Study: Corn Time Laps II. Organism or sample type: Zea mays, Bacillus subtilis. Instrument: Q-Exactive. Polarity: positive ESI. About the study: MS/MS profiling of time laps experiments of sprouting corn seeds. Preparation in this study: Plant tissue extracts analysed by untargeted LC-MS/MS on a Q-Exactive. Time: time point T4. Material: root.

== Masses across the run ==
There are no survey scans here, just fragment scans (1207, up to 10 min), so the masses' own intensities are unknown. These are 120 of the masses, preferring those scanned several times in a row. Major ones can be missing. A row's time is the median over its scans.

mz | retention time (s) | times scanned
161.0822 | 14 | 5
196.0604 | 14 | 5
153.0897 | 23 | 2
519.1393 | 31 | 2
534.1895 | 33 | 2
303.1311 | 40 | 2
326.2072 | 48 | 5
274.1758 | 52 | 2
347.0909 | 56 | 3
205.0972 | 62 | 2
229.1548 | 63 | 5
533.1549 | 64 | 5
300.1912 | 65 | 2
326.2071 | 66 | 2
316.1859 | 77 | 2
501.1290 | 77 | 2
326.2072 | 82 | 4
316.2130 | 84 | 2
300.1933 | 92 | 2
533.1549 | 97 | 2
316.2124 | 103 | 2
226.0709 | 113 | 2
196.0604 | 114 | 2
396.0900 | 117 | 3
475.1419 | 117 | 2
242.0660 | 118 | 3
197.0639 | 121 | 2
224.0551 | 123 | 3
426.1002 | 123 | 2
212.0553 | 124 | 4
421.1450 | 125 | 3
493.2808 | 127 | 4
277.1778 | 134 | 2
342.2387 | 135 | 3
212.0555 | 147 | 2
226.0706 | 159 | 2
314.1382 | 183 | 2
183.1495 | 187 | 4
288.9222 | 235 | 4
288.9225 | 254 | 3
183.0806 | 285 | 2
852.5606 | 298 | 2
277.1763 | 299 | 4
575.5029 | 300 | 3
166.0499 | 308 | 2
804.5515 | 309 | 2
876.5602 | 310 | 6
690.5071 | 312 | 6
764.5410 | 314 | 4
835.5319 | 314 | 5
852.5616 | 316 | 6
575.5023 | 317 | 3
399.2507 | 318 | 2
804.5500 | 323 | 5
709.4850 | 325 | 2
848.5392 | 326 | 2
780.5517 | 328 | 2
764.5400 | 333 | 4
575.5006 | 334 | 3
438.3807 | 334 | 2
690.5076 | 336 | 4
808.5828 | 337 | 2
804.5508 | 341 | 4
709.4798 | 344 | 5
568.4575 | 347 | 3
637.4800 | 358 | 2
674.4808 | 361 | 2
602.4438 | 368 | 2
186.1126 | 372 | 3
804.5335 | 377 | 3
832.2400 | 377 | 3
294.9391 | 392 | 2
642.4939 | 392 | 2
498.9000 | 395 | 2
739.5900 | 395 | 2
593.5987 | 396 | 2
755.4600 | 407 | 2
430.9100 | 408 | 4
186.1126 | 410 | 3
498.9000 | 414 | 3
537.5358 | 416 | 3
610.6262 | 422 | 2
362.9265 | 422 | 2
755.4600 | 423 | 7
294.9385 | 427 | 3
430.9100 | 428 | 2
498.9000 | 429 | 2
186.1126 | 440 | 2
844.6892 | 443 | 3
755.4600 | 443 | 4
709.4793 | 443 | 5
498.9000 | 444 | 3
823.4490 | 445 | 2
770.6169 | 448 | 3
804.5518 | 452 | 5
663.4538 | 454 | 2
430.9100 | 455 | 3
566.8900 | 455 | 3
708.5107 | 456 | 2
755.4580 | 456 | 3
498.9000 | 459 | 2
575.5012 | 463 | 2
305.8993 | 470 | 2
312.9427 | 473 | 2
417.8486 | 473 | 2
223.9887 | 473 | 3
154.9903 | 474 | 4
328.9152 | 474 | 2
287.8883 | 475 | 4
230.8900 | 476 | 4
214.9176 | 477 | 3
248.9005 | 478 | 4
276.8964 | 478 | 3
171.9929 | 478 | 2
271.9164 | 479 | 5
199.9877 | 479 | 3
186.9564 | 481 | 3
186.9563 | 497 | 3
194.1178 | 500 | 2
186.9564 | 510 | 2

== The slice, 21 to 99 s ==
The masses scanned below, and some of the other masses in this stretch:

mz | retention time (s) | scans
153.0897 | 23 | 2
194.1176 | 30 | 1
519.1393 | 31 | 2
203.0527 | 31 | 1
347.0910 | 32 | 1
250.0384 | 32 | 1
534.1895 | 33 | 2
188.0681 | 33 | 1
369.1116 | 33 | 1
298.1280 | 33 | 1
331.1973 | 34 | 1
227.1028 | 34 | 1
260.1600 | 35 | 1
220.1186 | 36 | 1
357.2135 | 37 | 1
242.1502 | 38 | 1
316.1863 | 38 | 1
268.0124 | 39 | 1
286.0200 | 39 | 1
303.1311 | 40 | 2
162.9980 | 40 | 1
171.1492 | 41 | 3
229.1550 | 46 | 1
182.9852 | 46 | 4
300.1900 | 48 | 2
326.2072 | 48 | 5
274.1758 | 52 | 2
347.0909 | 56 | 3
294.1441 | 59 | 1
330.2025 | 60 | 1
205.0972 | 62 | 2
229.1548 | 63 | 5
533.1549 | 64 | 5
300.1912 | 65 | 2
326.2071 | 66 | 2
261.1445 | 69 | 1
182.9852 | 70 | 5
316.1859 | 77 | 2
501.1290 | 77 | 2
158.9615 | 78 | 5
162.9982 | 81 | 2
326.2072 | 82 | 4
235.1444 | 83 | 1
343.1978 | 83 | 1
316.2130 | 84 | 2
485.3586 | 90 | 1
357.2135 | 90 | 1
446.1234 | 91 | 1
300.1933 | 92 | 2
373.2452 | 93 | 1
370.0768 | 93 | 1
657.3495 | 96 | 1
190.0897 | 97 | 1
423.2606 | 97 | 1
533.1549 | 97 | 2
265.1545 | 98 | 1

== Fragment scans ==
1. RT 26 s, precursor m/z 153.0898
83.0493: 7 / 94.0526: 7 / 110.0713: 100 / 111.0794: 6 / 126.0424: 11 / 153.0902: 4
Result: Ion C9H13O2+, likely [M+H]+ of C9H12O2; structure open.

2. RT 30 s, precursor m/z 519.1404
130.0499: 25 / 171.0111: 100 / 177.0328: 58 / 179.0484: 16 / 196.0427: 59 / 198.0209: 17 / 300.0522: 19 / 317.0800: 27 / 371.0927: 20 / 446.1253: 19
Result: Ion C19H27N4O11S+, likely [M+H]+ of C19H26N4O11S; structure open.
Assigned peaks: 371.0927: C18H17N3O4S+• | 317.0800: C12H17N2O6S+ | 198.0209: C6H6N4O2S+• | 196.0427: C9H10NO2S+ | 171.0111: C7H7O3S+ | 130.0499: C5H8NO3+

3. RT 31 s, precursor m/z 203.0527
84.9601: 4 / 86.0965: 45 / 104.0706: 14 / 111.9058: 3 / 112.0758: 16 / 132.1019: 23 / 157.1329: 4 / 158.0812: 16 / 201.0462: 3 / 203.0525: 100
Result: No formula scored well. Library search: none.

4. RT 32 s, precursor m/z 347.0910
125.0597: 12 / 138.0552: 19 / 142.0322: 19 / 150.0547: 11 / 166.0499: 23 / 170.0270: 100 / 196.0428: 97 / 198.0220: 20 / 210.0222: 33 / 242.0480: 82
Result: Ion C13H19N2O7S+, likely [M+H]+ of C13H18N2O7S; structure open.
Assigned peaks: 242.0480: C10H12NO4S+ | 210.0222: C9H8NO3S+ | 198.0220: C8H8NO3S+ | 196.0428: C9H10NO2S+ | 170.0270: C7H8NO2S+ | 166.0499: C8H8NO3+ | 150.0547: C8H8NO2+ | 142.0322: C6H8NOS+ | 138.0552: C7H8NO2+ | 125.0597: C7H9O2+

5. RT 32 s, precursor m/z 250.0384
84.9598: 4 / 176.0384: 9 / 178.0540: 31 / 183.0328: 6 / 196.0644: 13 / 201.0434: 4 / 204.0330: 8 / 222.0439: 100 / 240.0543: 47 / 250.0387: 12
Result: Probably not a sample metabolite as such: calcium adduct ion, CaC10H12NO4+.

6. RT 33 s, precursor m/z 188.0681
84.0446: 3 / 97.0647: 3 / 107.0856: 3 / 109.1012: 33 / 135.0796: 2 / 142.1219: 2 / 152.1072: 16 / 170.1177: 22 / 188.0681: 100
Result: The ion is C9H11NNaO2+. Another ion of the same compound would help confirm this.

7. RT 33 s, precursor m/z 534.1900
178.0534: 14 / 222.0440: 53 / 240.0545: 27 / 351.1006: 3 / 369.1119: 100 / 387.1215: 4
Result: Candidate ion formulas, none certain: C25H32N3O8S+ 0.16. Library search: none.

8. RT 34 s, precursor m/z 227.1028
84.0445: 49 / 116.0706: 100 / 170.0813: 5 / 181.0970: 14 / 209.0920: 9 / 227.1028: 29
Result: Tentatively PyroGlu-Pro, O=C1CCC(C(=O)N2CCCC2C(=O)O)N1 or a related isomer (C10H14N2O4, [M+H]+). Likely class: Carboxylic acids and derivatives.
Assigned peaks: 227.1028: precursor | 209.0920: C10H13N2O3+ (H2O lost) | 181.0970: C9H13N2O2+ (CH2O2 lost) | 170.0813: C8H12NO3+ (C2H3NO lost) | 116.0706: C5H10NO2+ | 84.0445: C4H6NO+

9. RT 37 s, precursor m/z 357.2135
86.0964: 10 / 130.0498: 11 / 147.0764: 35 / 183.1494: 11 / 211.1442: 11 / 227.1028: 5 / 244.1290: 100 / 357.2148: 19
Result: Tentatively Ile-Pro-Gln, CCC(C)C(N)C(=O)N1CCCC1C(=O)NC(CCC(N)=O)C(=O)O or a related isomer (C16H28N4O5, [M+H]+).
Assigned peaks: 357.2148: precursor | 244.1290: C10H18N3O4+ | 227.1028: C10H15N2O4+ | 211.1442: C11H19N2O2+ | 183.1494: C10H19N2O+ | 147.0764: C5H11N2O3+ | 130.0498: C5H8NO3+ | 86.0964: C5H12N+
Chance of each structure for C16H28N4O5 [M+H]+: Ile-Pro-Gln, CCC(C)C(N)C(=O)N1CCCC1C(=O)NC(CCC(N)=O)C(=O)O (0.26) | Leu-Pro-Gln, CC(C)CC(N)C(=O)N1CCCC1C(=O)NC(CCC(N)=O)C(=O)O (0.15) | something else (0.59)

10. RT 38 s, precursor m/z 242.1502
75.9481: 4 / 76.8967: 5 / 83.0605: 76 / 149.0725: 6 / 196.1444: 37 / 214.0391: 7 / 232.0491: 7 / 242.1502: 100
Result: Best ion formula, uncertain: C11H20N3O3+.
Assigned peaks: 242.1502: precursor | 196.1444: C10H18N3O+ (CH2O2 lost) | 83.0605: C4H7N2+
Chance of each structure for C11H19N3O3 [M+H]+: leuhistin, CC(C)CC(N)C(O)(Cc1c[nH]cn1)C(=O)O (0.20) | something else (0.80)

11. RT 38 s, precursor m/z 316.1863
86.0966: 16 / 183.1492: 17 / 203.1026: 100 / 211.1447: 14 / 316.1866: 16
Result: Tentatively Ile-Pro-Ser, CCC(C)C(N)C(=O)N1CCCC1C(=O)NC(CO)C(=O)O or a related isomer (C14H25N3O5, [M+H]+). Likely class: Polypeptides.
Assigned peaks: 316.1866: precursor | 211.1447: C11H19N2O2+ | 203.1026: C8H15N2O4+ | 183.1492: C10H19N2O+ | 86.0966: C5H12N+
Chance of each structure for C14H25N3O5 [M+H]+: Ile-Pro-Ser, CCC(C)C(N)C(=O)N1CCCC1C(=O)NC(CO)C(=O)O (0.25) | Leu-Pro-Ser, CC(C)CC(N)C(=O)N1CCCC1C(=O)NC(CO)C(=O)O (0.20) | something else (0.55)

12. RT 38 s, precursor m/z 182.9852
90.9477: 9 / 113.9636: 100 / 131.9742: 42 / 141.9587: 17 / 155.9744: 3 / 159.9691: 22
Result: Reads as inorganic or metal-containing ion.

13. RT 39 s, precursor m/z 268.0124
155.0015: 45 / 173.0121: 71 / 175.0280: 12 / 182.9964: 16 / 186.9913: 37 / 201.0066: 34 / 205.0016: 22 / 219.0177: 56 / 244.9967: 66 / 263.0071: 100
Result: Reads as metal adduct ion.

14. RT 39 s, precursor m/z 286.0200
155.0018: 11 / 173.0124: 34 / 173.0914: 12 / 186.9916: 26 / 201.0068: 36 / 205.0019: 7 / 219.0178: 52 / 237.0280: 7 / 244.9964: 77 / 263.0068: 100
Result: No formula scored well. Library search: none.

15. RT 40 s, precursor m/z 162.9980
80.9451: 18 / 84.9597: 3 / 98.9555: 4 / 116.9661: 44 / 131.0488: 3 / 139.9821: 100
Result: Reads as inorganic or metal-containing ion.

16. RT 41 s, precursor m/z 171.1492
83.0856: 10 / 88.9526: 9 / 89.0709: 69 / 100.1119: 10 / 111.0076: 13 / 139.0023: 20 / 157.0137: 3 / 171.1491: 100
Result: Ion C9H19N2O+, likely [M+H]+ of C9H18N2O; structure open. A better scan would help confirm this.
Assigned peaks: 171.1491: precursor | 100.1119: C6H14N+ (C3H5NO lost) | 89.0709: C3H9N2O+ (C6H10 lost) | 83.0856: C6H11+ (C3H8N2O lost)
Chance of each structure for C9H18N2O [M+H]+: 2-amino-N-cyclohexylpropanamide, CC(N)C(=O)NC1CCCCC1 (0.07) | 1-Cyclohexyl-3-ethylurea, CCNC(=O)NC1CCCCC1 (0.04) | something else (0.89)

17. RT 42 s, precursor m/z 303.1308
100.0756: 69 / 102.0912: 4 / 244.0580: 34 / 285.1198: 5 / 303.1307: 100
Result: Best ion formula, uncertain: C14H20N2NaO4+. A better scan would help confirm this.
Assigned peaks: 303.1307: precursor | 285.1198: C14H18N2NaO3+ (H2O lost) | 244.0580: C11H11NNaO4+ (C3H9N lost) | 102.0912: C5H12NO+ | 100.0756: C5H10NO+

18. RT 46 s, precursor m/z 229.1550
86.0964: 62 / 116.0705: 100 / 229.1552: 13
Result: Best ion formula, uncertain: C11H21N2O3+. Likely class: Carboxylic acids and derivatives. May be an in-source fragment.
Assigned peaks: 229.1552: precursor | 116.0705: C5H10NO2+ | 86.0964: C5H12N+

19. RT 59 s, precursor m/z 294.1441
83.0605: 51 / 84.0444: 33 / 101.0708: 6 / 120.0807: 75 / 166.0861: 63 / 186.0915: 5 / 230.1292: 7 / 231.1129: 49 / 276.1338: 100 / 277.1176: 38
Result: Tentatively Gln-Phe, NC(=O)CCC(N)C(=O)NC(Cc1ccccc1)C(=O)O or a related isomer (C14H19N3O4, [M+H]+).
Assigned peaks: 277.1176: C14H17N2O4+ (NH3 lost) | 276.1338: C14H18N3O3+ (H2O lost) | 231.1129: C13H15N2O2+ (CH5NO2 lost) | 230.1292: C13H16N3O+ (CH2O2 + H2O lost) | 186.0915: C12H12NO+ | 166.0861: C9H12NO2+ | 120.0807: C8H10N+ | 101.0708: C4H9N2O+ | 84.0444: C4H6NO+ | 83.0605: C4H7N2+

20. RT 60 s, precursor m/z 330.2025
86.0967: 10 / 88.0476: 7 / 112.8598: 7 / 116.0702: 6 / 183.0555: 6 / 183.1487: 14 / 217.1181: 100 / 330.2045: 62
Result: Candidate ion formulas, none certain: C15H28N3O5+ 0.65. If right, neutral C15H27N3O5, [M+H]+. Under C15H28N3O5+: assigned product ions: 217.1181 C9H17N2O4+, 183.1487 C10H19N2O+, 116.0702 C5H10NO2+, 86.0967 C5H12N+. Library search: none.

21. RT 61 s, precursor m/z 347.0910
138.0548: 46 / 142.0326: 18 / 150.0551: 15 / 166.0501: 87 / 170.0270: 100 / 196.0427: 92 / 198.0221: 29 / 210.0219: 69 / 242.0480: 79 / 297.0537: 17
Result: Ion C13H19N2O7S+, likely [M+H]+ of C13H18N2O7S; structure open.
Assigned peaks: 297.0537: C12H13N2O5S+ | 242.0480: C10H12NO4S+ | 210.0219: C9H8NO3S+ | 198.0221: C8H8NO3S+ | 196.0427: C9H10NO2S+ | 170.0270: C7H8NO2S+ | 166.0501: C8H8NO3+ | 150.0551: C8H8NO2+ | 142.0326: C6H8NOS+ | 138.0548: C7H8NO2+

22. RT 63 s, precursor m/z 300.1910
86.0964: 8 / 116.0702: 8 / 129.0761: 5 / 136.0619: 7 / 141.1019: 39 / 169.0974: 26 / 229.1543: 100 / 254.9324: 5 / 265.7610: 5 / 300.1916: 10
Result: Tentatively Ala-Pro-Ile, CCC(C)C(NC(=O)C1CCCN1C(=O)C(C)N)C(=O)O or a related isomer (C14H25N3O4, [M+H]+).
Assigned peaks: 300.1916: precursor | 229.1543: C11H21N2O3+ (C3H5NO lost) | 169.0974: C8H13N2O2+ | 141.1019: C7H13N2O+ | 116.0702: C5H10NO2+ | 86.0964: C5H12N+
Chance of each structure for C14H25N3O4 [M+H]+: Ala-Pro-Ile, CCC(C)C(NC(=O)C1CCCN1C(=O)C(C)N)C(=O)O (0.29) | Ala-Ile-Pro, CCC(C)C(NC(=O)C(C)N)C(=O)N1CCCC1C(=O)O (0.09) | Ala-Pro-Leu, CC(C)CC(NC(=O)C1CCCN1C(=O)C(C)N)C(=O)O (0.06) | Ala-Leu-Pro, CC(C)CC(NC(=O)C(C)N)C(=O)N1CCCC1C(=O)O (0.04) | something else (0.52)

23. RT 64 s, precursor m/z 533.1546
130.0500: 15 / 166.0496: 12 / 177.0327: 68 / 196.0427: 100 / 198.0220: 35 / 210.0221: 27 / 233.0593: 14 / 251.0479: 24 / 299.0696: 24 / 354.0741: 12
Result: Ion C20H29N4O11S+, likely [M+H]+ of C20H28N4O11S; structure open. Likely class: Carboxylic acids and derivatives.
Assigned peaks: 354.0741: C14H16N3O6S+ | 299.0696: C12H15N2O5S+ | 210.0221: C9H8NO3S+ | 198.0220: C8H8NO3S+ | 196.0427: C9H10NO2S+ | 166.0496: C8H8NO3+ | 130.0500: C5H8NO3+

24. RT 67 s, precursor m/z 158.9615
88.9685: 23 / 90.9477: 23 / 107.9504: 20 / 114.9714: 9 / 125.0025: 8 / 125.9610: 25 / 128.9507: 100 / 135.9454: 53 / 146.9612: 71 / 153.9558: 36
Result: Reads as salt cluster ion.

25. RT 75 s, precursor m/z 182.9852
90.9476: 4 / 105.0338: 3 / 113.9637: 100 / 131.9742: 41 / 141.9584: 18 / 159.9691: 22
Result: Reads as inorganic or metal-containing ion.

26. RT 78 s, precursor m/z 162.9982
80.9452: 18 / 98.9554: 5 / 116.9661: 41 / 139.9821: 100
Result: Reads as inorganic or metal-containing ion.

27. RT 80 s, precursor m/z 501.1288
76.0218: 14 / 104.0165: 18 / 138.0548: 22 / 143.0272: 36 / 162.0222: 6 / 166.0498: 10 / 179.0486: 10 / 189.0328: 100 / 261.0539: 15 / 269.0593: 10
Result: Best ion formula, uncertain: C19H25N4O10S+.
Assigned peaks: 166.0498: C8H8NO3+ | 162.0222: C5H8NO3S+ | 143.0272: C5H7N2OS+ | 138.0548: C7H8NO2+ | 104.0165: C3H6NOS+ | 76.0218: C2H6NS+

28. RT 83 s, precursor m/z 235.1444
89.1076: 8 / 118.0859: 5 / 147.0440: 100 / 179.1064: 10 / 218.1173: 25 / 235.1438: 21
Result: [M+H]+ of C13H18N2O2, probably Coumaroyl putrescin, NCCCCNC(=O)C=Cc1ccc(O)cc1. Likely class: Cinnamic acids and derivatives.
Assigned peaks: 235.1438: precursor | 218.1173: C13H16NO2+ (NH3 lost) | 179.1064: C11H15O2+ (C2H4N2 lost) | 147.0440: C9H7O2+ coumaroyl acylium | 118.0859: C5H12NO2+ | 89.1076: C4H13N2+ (piece *NCCCCN)
Chance of each structure for C13H18N2O2 [M+H]+: Coumaroyl putrescin, NCCCCNC(=O)C=Cc1ccc(O)cc1 (0.88) | something else (0.12)

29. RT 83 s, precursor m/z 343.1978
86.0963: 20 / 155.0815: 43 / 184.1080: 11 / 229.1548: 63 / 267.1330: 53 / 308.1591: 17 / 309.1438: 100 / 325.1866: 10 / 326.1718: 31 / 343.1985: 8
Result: Best ion formula, uncertain: C15H27N4O5+.
Assigned peaks: 343.1985: precursor | 326.1718: C15H24N3O5+ (NH3 lost) | 325.1866: C15H25N4O4+ (H2O lost) | 308.1591: C15H22N3O4+ (H2O + NH3 lost) | 267.1330: C13H19N2O4+ (C2H8N2O lost) | 229.1548: C11H21N2O3+ | 184.1080: C8H14N3O2+ | 155.0815: C7H11N2O2+ | 86.0963: C5H12N+

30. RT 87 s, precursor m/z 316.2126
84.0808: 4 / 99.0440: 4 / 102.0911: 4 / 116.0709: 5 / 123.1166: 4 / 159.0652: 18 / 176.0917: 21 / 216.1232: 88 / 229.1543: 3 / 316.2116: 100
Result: [M+H]+ of C16H29NO5; best candidate, uncertain: COC(=O)CCC(=O)OCCN1C(C)(C)CC(O)CC1(C)C.
Assigned peaks: 316.2116: precursor | 216.1232: C10H18NO4+ | 176.0917: C7H14NO4+ | 159.0652: C7H11O4+ | 123.1166: C9H15+ | 116.0709: C5H10NO2+ | 102.0911: C5H12NO+ | 99.0440: C5H7O2+ | 84.0808: C5H10N+
Chance of each structure for C16H29NO5 [M+H]+: COC(=O)CCC(=O)OCCN1C(C)(C)CC(O)CC1(C)C (0.66) | C=C(CC(=O)OC)OOCCN1C(C)(C)CC(O)CC1(C)C (0.06) | COC(=O)CCC(=O)OCCN1C(C)(C)CCC(O)C1(C)C (0.03) | something else (0.25)

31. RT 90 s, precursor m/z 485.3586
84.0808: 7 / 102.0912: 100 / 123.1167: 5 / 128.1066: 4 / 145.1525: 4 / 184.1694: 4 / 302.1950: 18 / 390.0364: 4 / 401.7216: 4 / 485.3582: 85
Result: [M+H]+ of C26H48N2O6, probably CC1(C)CC(OC(=O)CCC(=O)OC2CC(C)(C)N(CCO)C(C)(C)C2)CC(C)(C)N1CCO. Likely class: Piperidines.
Assigned peaks: 485.3582: precursor | 302.1950: C15H28NO5+ (piece *OC(=O)CCC(=O)OC1CC(C)(C)N(CCO)C(C)(C)C1) | 184.1694: C11H22NO+ (piece *C1CC(C)(C)N(CCO)C(C)(C)C1) | 128.1066: C7H14NO+ | 123.1167: C9H15+ | 102.0912: C5H12NO+ | 84.0808: C5H10N+ tetrahydropyridinium (piperidine type)
Chance of each structure for C26H48N2O6 [M+H]+: CC1(C)CC(OC(=O)CCC(=O)OC2CC(C)(C)N(CCO)C(C)(C)C2)CC(C)(C)N1CCO (0.72) | CCON1C(C)(C)CC(OC(=O)CCC(=O)OC2CC(C)(C)N(OCC)C(C)(C)C2)CC1(C)C (0.04) | something else (0.24)

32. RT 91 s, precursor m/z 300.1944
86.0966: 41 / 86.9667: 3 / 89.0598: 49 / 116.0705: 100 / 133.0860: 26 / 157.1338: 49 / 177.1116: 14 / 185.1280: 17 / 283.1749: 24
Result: Ion C14H26N3O4+, likely [M+H]+ of C14H25N3O4; structure open.
Assigned peaks: 185.1280: C9H17N2O2+ | 157.1338: C8H17N2O+ | 116.0705: C5H10NO2+ | 86.0966: C5H12N+
Chance of each structure for C14H25N3O4 [M+H]+: Leu-Ala-Pro, CC(C)CC(N)C(=O)NC(C)C(=O)N1CCCC1C(=O)O (0.08) | Ala-Ile-Pro, CCC(C)C(NC(=O)C(C)N)C(=O)N1CCCC1C(=O)O (0.05) | Ile-Ala-Pro, CCC(C)C(N)C(=O)NC(C)C(=O)N1CCCC1C(=O)O (0.04) | something else (0.83)

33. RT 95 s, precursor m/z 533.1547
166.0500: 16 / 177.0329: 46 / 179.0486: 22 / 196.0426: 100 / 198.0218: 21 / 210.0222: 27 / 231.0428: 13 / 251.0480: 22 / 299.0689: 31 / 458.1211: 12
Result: Ion C20H29N4O11S+, likely [M+H]+ of C20H28N4O11S; structure open. Likely class: Carboxylic acids and derivatives.
Assigned peaks: 458.1211: C18H24N3O9S+ (C2H5NO2 lost) | 299.0689: C12H15N2O5S+ | 231.0428: C8H11N2O4S+ | 210.0222: C9H8NO3S+ | 198.0218: C8H8NO3S+ | 196.0426: C9H10NO2S+ | 166.0500: C8H8NO3+

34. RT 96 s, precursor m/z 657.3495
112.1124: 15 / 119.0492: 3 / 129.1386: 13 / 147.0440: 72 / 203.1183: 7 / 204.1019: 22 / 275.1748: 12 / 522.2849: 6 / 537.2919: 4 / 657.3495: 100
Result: Best ion formula, uncertain: C34H49N4O9+.
Assigned peaks: 657.3495: precursor | 537.2919: C26H41N4O8+ | 522.2849: C31H40NO6+ | 275.1748: C16H23N2O2+ | 204.1019: C12H14NO2+ | 203.1183: C12H15N2O+ | 147.0440: C9H7O2+ | 129.1386: C7H17N2+ | 119.0492: C8H7O+ | 112.1124: C7H14N+
Chance of each structure for C34H48N4O9 [M+H]+: O=C1CC(c2ccc(O)cc2)NCCCNCCCCN(C(=O)C=Cc2ccc(OC3OC(CO)C(O)C(O)C3O)cc2)CCCN1 (in silico) (0.11) | O=C1CC(c2ccc(OC3OC(CO)C(O)C(O)C3O)cc2)NCCCNCCCCN(C(=O)C=Cc2ccc(O)cc2)CCCN1 (in silico) (0.03) | something else (0.86)

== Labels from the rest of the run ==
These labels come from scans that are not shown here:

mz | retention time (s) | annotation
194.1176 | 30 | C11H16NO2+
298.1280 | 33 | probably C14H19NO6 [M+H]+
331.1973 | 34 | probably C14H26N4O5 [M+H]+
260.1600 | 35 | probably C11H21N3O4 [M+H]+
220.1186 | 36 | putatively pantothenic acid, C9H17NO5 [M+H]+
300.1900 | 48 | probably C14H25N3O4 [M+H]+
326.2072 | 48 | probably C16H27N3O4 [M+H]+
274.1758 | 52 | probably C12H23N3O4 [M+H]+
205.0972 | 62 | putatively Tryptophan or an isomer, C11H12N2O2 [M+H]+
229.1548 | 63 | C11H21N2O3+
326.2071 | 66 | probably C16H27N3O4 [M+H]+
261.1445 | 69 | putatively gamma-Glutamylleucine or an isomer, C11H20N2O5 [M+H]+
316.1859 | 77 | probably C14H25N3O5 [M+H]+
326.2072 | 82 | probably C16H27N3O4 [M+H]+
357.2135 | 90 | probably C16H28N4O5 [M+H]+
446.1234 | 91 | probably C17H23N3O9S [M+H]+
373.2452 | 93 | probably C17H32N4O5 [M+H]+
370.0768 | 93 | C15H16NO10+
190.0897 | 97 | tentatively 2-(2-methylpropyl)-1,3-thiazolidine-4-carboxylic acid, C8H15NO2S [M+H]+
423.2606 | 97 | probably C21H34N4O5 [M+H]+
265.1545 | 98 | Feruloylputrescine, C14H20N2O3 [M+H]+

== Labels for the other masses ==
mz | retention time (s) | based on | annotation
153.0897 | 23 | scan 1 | probably C9H12O2 [M+H]+
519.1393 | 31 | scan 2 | probably C19H26N4O11S [M+H]+
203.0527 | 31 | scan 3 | not assigned
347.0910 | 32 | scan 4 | probably C13H18N2O7S [M+H]+
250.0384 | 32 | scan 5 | probably a calcium adduct ion
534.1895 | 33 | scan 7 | not assigned
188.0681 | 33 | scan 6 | probably C9H11NNaO2+
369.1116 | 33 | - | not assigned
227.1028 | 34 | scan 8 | tentatively PyroGlu-Pro or an isomer, C10H14N2O4 [M+H]+
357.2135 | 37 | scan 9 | tentatively Ile-Pro-Gln or an isomer, C16H28N4O5 [M+H]+
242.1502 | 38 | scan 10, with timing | probably [M+H-H2O]+ of the molecule that gives 260.1600 (C11H21N3O4)
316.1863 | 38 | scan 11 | tentatively Ile-Pro-Ser or an isomer, C14H25N3O5 [M+H]+
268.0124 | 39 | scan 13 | probably a metal adduct ion
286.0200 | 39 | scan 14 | not assigned
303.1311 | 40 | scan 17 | tentatively C14H20N2NaO4+
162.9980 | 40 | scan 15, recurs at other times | probably an inorganic or metal-containing ion (perhaps background, or a peak's tail)
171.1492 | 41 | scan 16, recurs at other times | probably C9H18N2O [M+H]+ (perhaps background, or a peak's tail)
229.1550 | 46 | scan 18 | tentatively C11H21N2O3+
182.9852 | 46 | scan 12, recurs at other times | probably an inorganic or metal-containing ion (perhaps background, or a peak's tail)
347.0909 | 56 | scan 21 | probably C13H18N2O7S [M+H]+
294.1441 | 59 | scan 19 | tentatively Gln-Phe or an isomer, C14H19N3O4 [M+H]+
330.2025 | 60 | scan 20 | not assigned
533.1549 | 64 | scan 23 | probably C20H28N4O11S [M+H]+
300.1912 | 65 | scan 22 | tentatively Ala-Pro-Ile or an isomer, C14H25N3O4 [M+H]+
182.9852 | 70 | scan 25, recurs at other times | probably an inorganic or metal-containing ion (perhaps background, or a peak's tail)
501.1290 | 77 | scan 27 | tentatively C19H25N4O10S+
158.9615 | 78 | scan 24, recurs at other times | probably a salt cluster ion (perhaps background, or a peak's tail)
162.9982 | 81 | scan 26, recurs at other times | probably an inorganic or metal-containing ion (perhaps background, or a peak's tail)
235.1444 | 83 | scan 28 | likely Coumaroyl putrescin, C13H18N2O2 [M+H]+
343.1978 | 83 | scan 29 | tentatively C15H27N4O5+
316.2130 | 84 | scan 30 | tentatively COC(=O)CCC(=O)OCCN1C(C)(C)CC(O)CC1(C)C, C16H29NO5 [M+H]+, usually a lab contaminant
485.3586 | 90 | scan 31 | likely CC1(C)CC(OC(=O)CCC(=O)OC2CC(C)(C)N(CCO)C(C)(C)C2)CC(C)(C)N1CCO, C26H48N2O6 [M+H]+, usually a lab contaminant
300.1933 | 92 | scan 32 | probably C14H25N3O4 [M+H]+
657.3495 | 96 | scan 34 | tentatively C34H49N4O9+
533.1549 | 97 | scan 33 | probably C20H28N4O11S [M+H]+

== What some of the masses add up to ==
- At 35 s, 2 masses probably come from one molecule, C11H21N3O4: 260.1600 [M+H]+ and 242.1502 [M+H-H2O]+.